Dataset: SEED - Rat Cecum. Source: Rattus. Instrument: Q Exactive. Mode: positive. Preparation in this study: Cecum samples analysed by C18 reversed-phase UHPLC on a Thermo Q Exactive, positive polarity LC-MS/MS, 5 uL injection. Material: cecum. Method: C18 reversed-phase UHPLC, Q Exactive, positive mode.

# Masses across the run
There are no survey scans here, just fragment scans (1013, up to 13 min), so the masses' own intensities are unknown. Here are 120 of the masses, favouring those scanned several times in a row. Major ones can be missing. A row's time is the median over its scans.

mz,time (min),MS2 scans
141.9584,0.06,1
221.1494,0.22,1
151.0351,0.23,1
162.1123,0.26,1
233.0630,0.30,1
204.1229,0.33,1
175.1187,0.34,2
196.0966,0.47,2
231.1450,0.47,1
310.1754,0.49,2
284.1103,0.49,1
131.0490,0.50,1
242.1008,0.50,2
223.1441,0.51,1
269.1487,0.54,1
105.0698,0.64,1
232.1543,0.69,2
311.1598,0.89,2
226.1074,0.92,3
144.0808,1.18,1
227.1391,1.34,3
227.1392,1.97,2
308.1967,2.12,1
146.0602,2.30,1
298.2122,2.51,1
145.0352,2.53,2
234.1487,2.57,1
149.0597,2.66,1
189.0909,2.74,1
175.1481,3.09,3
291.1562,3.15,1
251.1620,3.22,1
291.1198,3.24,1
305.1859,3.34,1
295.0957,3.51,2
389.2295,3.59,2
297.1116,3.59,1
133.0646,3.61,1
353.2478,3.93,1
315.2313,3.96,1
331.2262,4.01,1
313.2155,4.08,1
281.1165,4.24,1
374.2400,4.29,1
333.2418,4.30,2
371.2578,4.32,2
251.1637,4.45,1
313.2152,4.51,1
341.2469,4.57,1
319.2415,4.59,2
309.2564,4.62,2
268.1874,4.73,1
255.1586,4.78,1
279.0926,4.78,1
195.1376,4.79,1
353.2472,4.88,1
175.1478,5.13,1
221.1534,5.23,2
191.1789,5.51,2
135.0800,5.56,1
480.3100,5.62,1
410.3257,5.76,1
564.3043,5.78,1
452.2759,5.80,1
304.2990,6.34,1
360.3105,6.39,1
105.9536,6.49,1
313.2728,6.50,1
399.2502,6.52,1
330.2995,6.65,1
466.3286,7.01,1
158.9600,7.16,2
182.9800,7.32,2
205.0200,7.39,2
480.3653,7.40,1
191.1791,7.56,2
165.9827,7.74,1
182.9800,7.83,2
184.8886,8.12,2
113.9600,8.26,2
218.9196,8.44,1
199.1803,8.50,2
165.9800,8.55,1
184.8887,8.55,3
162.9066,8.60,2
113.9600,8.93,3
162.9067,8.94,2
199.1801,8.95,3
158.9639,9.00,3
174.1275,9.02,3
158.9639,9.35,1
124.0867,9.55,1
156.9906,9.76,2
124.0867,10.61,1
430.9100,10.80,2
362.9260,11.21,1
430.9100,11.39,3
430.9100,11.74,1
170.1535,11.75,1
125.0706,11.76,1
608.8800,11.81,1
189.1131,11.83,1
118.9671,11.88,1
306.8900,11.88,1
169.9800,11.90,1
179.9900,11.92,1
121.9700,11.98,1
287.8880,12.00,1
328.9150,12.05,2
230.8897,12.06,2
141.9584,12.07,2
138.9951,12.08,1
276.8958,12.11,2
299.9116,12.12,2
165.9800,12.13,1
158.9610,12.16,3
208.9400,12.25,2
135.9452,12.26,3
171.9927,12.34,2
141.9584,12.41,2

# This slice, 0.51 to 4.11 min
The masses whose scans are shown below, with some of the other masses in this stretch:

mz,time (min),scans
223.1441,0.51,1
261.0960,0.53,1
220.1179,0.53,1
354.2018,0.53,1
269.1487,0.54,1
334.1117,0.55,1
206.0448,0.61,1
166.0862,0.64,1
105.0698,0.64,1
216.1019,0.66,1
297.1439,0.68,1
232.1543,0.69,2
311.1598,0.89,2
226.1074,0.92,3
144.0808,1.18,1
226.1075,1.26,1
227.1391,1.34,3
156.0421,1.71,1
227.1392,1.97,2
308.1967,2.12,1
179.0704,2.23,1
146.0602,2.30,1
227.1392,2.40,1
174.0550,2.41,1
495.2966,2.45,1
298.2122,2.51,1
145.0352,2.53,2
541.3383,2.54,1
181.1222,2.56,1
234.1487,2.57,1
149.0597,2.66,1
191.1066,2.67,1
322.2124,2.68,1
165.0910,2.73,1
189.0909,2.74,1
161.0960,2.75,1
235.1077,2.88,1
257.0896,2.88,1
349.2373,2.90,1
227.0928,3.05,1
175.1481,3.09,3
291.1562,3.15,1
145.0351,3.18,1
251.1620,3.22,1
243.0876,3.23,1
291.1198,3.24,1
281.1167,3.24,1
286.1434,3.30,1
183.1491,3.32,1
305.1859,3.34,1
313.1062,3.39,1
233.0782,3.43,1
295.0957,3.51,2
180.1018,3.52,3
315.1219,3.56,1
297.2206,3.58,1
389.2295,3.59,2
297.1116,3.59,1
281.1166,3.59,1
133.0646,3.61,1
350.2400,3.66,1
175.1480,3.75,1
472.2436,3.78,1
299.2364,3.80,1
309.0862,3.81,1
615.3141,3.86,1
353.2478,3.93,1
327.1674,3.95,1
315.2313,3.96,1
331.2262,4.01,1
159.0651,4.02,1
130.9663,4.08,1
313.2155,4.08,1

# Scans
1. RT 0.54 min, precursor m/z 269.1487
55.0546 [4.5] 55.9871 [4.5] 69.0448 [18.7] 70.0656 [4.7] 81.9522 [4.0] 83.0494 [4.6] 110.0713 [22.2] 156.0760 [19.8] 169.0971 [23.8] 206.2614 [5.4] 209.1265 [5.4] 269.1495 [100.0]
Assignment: Tentative composition C13H21N2O4+. Another ion of the same compound would help confirm this.

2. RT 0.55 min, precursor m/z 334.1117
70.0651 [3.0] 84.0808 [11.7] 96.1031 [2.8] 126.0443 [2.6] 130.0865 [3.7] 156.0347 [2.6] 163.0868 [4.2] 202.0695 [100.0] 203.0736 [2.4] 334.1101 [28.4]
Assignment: Tentatively N2,N2-Dimethylguanosine, CN(C)c1nc2c(ncn2C2OC(CO)C(O)C2O)c(=O)[nH]1 or a related isomer (C12H17N5O5, [M+Na]+). Likely class: Purine nucleosides.
Structure candidates for C12H17N5O5 [M+Na]+, most likely first: N2,N2-Dimethylguanosine, CN(C)c1nc2c(ncn2C2OC(CO)C(O)C2O)c(=O)[nH]1: 0.37; not listed: 0.63
Peaks: m/z 334.1101 precursor; m/z 202.0695 C7H9N5NaO+ (C5H8O4 lost); m/z 163.0868 C9H11N2O+ (C3H6N3NaO4 lost); m/z 84.0808 C5H10N+

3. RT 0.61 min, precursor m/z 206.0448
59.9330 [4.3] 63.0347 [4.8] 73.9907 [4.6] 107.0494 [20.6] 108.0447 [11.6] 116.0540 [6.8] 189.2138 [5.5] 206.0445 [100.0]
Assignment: Ion formula C10H8NO4+; adduct and structure open. This scan alone may not settle the call.
Peaks: m/z 206.0445 precursor; m/z 108.0447 C6H6NO+ (C4H2O3 lost); m/z 107.0494 C7H7O+ (C3HNO3 lost)

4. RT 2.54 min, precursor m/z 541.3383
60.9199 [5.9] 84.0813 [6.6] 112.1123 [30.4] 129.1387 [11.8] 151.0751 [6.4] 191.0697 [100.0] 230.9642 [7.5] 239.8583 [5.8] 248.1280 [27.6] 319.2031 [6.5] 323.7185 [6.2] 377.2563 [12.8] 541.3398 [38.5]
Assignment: C30H45N4O5+; most likely C30H44N4O5 as [M+H]+. No structure assigned.
Peaks: m/z 541.3398 precursor; m/z 377.2563 C22H35NO4+•; m/z 248.1280 C14H18NO3+; m/z 191.0697 C11H11O3+; m/z 151.0751 C9H11O2+; m/z 129.1387 C7H17N2+; m/z 112.1123 C7H14N+; m/z 84.0813 C5H10N+

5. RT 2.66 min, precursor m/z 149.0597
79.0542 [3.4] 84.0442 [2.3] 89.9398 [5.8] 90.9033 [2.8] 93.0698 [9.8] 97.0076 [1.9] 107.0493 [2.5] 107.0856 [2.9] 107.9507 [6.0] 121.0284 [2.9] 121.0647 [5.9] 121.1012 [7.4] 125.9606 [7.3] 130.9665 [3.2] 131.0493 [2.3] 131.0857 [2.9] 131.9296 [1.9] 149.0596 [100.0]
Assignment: Tentative composition C9H9O2+. May be an in-source fragment.

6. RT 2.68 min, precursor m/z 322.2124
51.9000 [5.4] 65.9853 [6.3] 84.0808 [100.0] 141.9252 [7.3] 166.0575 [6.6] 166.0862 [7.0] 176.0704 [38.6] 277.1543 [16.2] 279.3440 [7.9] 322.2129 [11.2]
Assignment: Tentative formulas, best first: C17H28N3O3+, score 0.48. Neutral losses: C2H7N to 277.1543. Low-mass fragments fit 166.0862 C9H12NO2+, 84.0808 C5H10N+.

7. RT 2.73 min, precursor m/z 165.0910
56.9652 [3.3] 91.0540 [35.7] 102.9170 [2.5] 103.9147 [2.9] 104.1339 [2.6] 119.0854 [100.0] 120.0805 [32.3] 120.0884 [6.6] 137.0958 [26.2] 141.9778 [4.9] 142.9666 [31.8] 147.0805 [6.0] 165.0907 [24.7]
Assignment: Neutral losses: CO to 137.0958, CH2O2 to 119.0854. Low-mass fragments fit 137.0958 C9H13O+, 120.0805 C8H10N+, 119.0854 C9H11+, 91.0540 C7H7+.

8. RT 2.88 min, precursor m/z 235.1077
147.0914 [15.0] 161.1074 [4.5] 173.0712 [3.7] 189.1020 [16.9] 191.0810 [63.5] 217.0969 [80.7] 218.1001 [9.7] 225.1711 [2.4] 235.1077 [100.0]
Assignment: [M+H]+ of C12H14N2O3; best candidate, uncertain: 4-(2-hydroxyethyl)-6,7-dimethyl-1H-quinoxaline-2,3-dione, Cc1cc2[nH]c(=O)c(=O)n(CCO)c2cc1C.
Structure candidates for C12H14N2O3 [M+H]+, most likely first: 4-(2-hydroxyethyl)-6,7-dimethyl-1H-quinoxaline-2,3-dione, Cc1cc2[nH]c(=O)c(=O)n(CCO)c2cc1C: 0.56; not listed: 0.44
Peaks: m/z 235.1077 precursor; m/z 217.0969 C12H13N2O2+ (H2O lost); m/z 191.0810 C10H11N2O2+ (C2H4O lost); m/z 189.1020 C11H13N2O+ (CH2O2 lost); m/z 173.0712 C10H9N2O+ (C2H6O2 lost); m/z 161.1074 C10H13N2+ (C2H2O3 lost); m/z 147.0914 C9H11N2+ (C3H4O3 lost)

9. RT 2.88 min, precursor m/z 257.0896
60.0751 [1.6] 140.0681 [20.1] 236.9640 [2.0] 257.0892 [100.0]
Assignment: Appears at about the same time as scan 8, and the two masses fit one molecule, C12H14N2O3, as [M+H]+ there and [M+Na]+ here. So this ion is probably C12H14N2NaO3+.

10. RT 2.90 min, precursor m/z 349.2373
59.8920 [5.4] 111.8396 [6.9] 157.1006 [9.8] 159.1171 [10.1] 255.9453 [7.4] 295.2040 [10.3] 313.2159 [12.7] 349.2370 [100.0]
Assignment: Tentative composition C21H33O4+. Likely class: Steroids and steroid derivatives.
Structure candidates, most likely first: CC(=O)C1CCC2C3C(O)C=C4CC(O)CCC4(C)C3C(O)CC12C as [M+H]+: 0.22; 16alpha,17alpha-dihydroxypregnenolone, CC(=O)C1(O)C(O)CC2C3CC=C4CC(O)CCC4(C)C3CCC21C as [M+H]+: 0.09; CC12CCC(O)CC1CCC1C2C(O)CC2(C)C1CCC2(O)C(=O)CO as [M+H-H2O]+: 0.08; not listed: 0.61
Peaks: m/z 349.2370 precursor; m/z 313.2159 C21H29O2+ (2 H2O lost); m/z 159.1171 C12H15+ (C9H18O4 lost); m/z 157.1006 C12H13+ (C9H20O4 lost)

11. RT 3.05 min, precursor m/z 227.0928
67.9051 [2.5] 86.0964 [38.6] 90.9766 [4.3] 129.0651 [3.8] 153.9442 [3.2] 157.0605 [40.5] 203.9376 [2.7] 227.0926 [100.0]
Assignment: Low-mass fragments fit 86.0964 C5H12N+.

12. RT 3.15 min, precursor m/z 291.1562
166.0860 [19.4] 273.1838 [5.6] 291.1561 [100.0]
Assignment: Tentative composition C15H24NaO4+. This scan alone may not settle the call.

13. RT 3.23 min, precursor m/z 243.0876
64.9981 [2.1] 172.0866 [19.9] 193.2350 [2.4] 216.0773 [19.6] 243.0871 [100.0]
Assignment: [M+H]+ of C12H10N4O2; best candidate, uncertain: lumichrome, Cc1cc2nc3[nH]c(=O)[nH]c(=O)c3nc2cc1C. Likely class: Pteridines and derivatives.
Structure candidates for C12H10N4O2 [M+H]+, most likely first: lumichrome, Cc1cc2nc3[nH]c(=O)[nH]c(=O)c3nc2cc1C: 0.58; Cc1cc(C)c2nc3c(=O)[nH][nH]c(=O)c3nc2c1: 0.06; 6,9-dimethyl-1H-benzo[g]pteridine-2,4-dione, Cc1ccc(C)c2nc3c(=O)[nH]c(=O)[nH]c3nc12: 0.06; 7,9-dimethyl-1H-benzo[g]pteridine-2,4-dione, Cc1cc(C)c2nc3[nH]c(=O)[nH]c(=O)c3nc2c1: 0.03; not listed: 0.27
Peaks: m/z 243.0871 precursor; m/z 216.0773 C11H10N3O2+ (HCN lost); m/z 172.0866 C10H10N3+ (C2HNO2 lost)

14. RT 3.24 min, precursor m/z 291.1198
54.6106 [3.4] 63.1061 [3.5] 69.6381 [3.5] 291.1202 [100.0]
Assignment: Tentative composition C14H20NaO5+. This scan alone may not settle the call.

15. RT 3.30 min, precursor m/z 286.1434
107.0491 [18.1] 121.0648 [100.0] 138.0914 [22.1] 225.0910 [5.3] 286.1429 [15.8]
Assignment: [M+H]+ of C17H19NO3, probably 3-(4-hydroxyphenyl)-N-[2-(4-hydroxyphenyl)ethyl]propanamide, O=C(CCc1ccc(O)cc1)NCCc1ccc(O)cc1. Likely class: Phenols.
Structure candidates for C17H19NO3 [M+H]+, most likely first: 3-(4-hydroxyphenyl)-N-[2-(4-hydroxyphenyl)ethyl]propanamide, O=C(CCc1ccc(O)cc1)NCCc1ccc(O)cc1: 0.72; not listed: 0.28
Peaks: m/z 286.1429 precursor; m/z 225.0910 C15H13O2+ (C2H7NO lost); m/z 138.0914 C8H12NO+ (*NCCc1ccc(O)cc1); m/z 121.0648 C8H9O+ (*CCc1ccc(O)cc1); m/z 107.0491 C7H7O+ hydroxybenzyl

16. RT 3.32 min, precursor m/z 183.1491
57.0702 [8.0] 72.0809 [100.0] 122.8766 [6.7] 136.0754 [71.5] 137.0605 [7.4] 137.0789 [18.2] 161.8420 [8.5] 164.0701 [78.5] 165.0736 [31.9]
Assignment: Ion formula C10H19N2O+; adduct and structure open. Some main peaks are unassigned, so the spectrum may be mixed.

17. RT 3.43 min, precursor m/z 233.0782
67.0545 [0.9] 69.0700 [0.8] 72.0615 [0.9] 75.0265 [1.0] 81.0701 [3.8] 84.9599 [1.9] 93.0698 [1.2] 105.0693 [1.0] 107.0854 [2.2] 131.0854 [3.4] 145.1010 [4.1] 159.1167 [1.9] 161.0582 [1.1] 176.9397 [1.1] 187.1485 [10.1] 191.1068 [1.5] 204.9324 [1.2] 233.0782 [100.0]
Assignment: C11H14NaO4+; most likely C11H14O4 as [M+Na]+. No structure assigned.

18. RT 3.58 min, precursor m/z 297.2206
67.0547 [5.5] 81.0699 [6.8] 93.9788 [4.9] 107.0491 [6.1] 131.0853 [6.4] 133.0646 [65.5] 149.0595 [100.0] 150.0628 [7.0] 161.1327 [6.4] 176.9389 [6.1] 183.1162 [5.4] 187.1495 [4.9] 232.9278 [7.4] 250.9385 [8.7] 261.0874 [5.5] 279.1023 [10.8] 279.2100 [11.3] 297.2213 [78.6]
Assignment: Ion formula C21H29O+; adduct and structure open. This scan alone may not settle the call.

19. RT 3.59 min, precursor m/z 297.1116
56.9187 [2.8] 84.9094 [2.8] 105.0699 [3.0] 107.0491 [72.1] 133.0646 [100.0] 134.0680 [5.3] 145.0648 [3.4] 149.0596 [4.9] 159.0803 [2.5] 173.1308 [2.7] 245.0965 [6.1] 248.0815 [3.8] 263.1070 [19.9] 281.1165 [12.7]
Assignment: Ion formula C18H17O4+; adduct and structure open.
Peaks: m/z 149.0596 C9H9O2+ (C9H8O2 lost); m/z 133.0646 C9H9O+ (C9H8O3 lost); m/z 107.0491 C7H7O+ (C11H10O3 lost)

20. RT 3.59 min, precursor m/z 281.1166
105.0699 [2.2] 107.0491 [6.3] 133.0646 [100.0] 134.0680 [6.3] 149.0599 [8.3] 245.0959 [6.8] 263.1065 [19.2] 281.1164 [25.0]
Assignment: Ion formula C18H17O3+; adduct and structure open. Likely class: Furanoid lignans.
Peaks: m/z 281.1164 precursor; m/z 263.1065 C18H15O2+ (H2O lost); m/z 245.0959 C18H13O+ (2 H2O lost); m/z 149.0599 C9H9O2+ (C9H8O lost); m/z 133.0646 C9H9O+ (C9H8O2 lost); m/z 107.0491 C7H7O+ (C11H10O2 lost)

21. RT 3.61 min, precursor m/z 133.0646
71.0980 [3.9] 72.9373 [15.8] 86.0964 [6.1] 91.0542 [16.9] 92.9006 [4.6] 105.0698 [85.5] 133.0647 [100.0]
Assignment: Ion formula C9H9O+; adduct and structure open.
Peaks: m/z 133.0647 precursor; m/z 105.0698 C8H9+ (CO lost); m/z 91.0542 C7H7+ (C2H2O lost)

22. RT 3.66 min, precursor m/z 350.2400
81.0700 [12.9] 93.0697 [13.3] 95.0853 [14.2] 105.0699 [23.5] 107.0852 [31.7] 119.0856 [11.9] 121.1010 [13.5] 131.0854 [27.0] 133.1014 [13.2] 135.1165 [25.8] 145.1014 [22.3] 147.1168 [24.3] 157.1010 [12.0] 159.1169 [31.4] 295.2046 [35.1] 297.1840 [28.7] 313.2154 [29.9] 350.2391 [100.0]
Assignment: Tentative composition C21H33O4+. What was isolated is the M+1 isotope of that ion.

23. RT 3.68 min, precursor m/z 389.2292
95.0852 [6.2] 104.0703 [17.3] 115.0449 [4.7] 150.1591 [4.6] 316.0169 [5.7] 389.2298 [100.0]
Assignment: Tentative composition C21H34NaO5+. This scan alone may not settle the call.

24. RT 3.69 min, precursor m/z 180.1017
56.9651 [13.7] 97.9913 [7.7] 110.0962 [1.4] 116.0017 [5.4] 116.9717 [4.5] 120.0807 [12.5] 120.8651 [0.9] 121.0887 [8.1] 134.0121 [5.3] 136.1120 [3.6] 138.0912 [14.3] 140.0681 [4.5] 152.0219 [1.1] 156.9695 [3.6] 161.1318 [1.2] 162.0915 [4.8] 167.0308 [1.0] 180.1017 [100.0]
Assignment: Ion formula C10H14NO2+; adduct and structure open.

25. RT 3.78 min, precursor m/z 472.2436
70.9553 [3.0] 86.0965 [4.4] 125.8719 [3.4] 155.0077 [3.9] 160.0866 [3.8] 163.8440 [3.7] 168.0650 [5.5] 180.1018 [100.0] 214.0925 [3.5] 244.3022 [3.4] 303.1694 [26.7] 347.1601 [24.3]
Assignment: Tentative formulas, best first: C25H34N3O6+, score 0.40. Low-mass fragments fit 168.0650 C8H10NO3+.

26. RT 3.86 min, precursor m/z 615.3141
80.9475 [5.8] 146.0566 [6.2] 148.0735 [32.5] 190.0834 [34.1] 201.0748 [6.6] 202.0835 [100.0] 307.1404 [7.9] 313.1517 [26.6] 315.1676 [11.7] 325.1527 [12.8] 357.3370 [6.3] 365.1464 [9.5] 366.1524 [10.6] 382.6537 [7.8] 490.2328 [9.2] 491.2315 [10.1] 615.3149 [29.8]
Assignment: [M+Na]+ of C33H44N4O6; best candidate, uncertain: Urobilinogen, CCC1=C(C)C(Cc2[nH]c(Cc3[nH]c(CC4NC(=O)C(C)=C4CC)c(C)c3CCC(=O)O)c(CCC(=O)O)c2C)NC1=O. Likely class: Tetrapyrroles and derivatives.
Structure candidates for C33H44N4O6 [M+Na]+, most likely first: Urobilinogen, CCC1=C(C)C(Cc2[nH]c(Cc3[nH]c(CC4NC(=O)C(C)=C4CC)c(C)c3CCC(=O)O)c(CCC(=O)O)c2C)NC1=O: 0.69; CCC1=C(C)C(Cc2[nH]c(Cc3[nH]c(CC4NC(=O)C(CC)=C4C)c(C)c3CCC(=O)O)c(CCC(=O)O)c2C)NC1=O: 0.08; not listed: 0.23
Peaks: m/z 615.3149 precursor; m/z 490.2328 C28H32N3O5+ (C5H12NNaO lost); m/z 366.1524 C16H22N4O6+•; m/z 325.1527 C17H22N2NaO3+; m/z 315.1676 C16H24N2NaO3+; m/z 313.1517 C16H22N2NaO3+; m/z 202.0835 C10H13NNaO2+; m/z 190.0834 C9H13NNaO2+; m/z 148.0735 C7H11NNaO+

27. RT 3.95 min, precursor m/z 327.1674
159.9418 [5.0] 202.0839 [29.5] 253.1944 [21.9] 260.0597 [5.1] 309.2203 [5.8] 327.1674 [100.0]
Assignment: Tentative composition C17H24N2NaO3+.

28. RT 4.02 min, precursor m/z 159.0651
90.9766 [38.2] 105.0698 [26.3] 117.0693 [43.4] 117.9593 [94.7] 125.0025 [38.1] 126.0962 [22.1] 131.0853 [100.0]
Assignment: Tentative composition C7H11O4+. This scan alone may not settle the call.

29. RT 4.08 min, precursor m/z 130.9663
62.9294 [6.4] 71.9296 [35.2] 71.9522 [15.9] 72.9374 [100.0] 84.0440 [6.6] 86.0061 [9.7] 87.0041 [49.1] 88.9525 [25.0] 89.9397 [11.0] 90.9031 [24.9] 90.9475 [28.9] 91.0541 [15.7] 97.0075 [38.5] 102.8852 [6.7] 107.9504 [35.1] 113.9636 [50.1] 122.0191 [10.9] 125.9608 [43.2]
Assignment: Reads as inorganic or metal-containing ion.

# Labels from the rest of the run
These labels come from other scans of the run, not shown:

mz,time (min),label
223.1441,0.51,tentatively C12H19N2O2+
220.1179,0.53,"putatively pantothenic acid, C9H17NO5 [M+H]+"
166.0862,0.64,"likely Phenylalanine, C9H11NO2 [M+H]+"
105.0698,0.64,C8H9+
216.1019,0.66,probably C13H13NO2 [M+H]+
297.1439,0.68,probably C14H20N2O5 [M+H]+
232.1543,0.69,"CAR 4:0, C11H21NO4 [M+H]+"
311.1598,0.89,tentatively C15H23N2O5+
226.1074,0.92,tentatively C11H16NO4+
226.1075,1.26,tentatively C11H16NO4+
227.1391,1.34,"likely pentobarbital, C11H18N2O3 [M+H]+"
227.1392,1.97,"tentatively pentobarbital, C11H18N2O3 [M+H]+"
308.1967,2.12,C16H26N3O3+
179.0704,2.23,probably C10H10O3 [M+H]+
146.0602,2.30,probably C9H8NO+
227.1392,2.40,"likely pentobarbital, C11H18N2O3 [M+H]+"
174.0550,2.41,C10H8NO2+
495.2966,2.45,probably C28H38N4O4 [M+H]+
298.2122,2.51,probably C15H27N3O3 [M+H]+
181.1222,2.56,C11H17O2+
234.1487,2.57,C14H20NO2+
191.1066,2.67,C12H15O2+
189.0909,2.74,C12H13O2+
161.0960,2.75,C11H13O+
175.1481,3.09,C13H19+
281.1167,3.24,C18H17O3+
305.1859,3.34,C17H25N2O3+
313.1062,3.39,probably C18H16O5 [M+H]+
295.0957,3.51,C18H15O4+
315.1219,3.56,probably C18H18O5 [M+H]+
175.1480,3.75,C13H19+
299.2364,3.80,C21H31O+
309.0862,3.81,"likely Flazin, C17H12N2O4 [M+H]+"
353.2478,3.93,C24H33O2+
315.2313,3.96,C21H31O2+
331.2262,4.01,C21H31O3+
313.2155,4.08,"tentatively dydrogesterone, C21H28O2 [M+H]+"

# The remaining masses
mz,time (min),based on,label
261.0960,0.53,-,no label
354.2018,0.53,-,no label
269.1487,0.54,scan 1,tentatively C13H21N2O4+
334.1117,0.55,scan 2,"tentatively N2,N2-Dimethylguanosine or an isomer, C12H17N5O5 [M+Na]+"
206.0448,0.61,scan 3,probably C10H8NO4+
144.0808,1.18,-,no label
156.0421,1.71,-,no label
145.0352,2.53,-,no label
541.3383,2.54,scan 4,probably C30H44N4O5 [M+H]+
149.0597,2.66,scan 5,tentatively C9H9O2+
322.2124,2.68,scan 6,no label
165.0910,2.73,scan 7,no label
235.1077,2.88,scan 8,"tentatively 4-(2-hydroxyethyl)-6,7-dimethyl-1H-quinoxaline-2,3-dione, C12H14N2O3 [M+H]+"
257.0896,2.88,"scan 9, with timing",probably [M+Na]+ of the molecule that gives 235.1077 (C12H14N2O3)
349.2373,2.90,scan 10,tentatively C21H33O4+
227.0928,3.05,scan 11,no label
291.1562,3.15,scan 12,tentatively C15H24NaO4+
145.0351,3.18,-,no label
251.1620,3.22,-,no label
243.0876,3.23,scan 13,"tentatively lumichrome, C12H10N4O2 [M+H]+"
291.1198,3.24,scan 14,tentatively C14H20NaO5+
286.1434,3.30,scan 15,"likely 3-(4-hydroxyphenyl)-N-[2-(4-hydroxyphenyl)ethyl]propanamide, C17H19NO3 [M+H]+"
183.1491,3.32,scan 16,probably C10H19N2O+ (the spectrum may be mixed)
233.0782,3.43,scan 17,probably C11H14O4 [M+Na]+
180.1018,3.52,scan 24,probably C10H14NO2+
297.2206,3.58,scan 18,probably C21H29O+
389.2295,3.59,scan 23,tentatively C21H34NaO5+
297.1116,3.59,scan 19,C18H17O4+
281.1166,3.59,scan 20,C18H17O3+
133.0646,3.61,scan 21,C9H9O+
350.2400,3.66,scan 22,perhaps an isotope peak of C21H33O4+
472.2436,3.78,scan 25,no label
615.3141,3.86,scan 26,"tentatively Urobilinogen, C33H44N4O6 [M+Na]+"
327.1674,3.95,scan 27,tentatively C17H24N2NaO3+
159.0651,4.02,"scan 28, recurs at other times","tentatively C7H11O4+ (perhaps background, or a peak's tail)"
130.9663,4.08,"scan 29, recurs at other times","probably an inorganic or metal-containing ion (perhaps background, or a peak's tail)"

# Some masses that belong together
- At 2.88 min, 2 masses probably come from one molecule, tentatively 4-(2-hydroxyethyl)-6,7-dimethyl-1H-quinoxaline-2,3-dione (C12H14N2O3): 235.1077 [M+H]+ and 257.0896 [M+Na]+.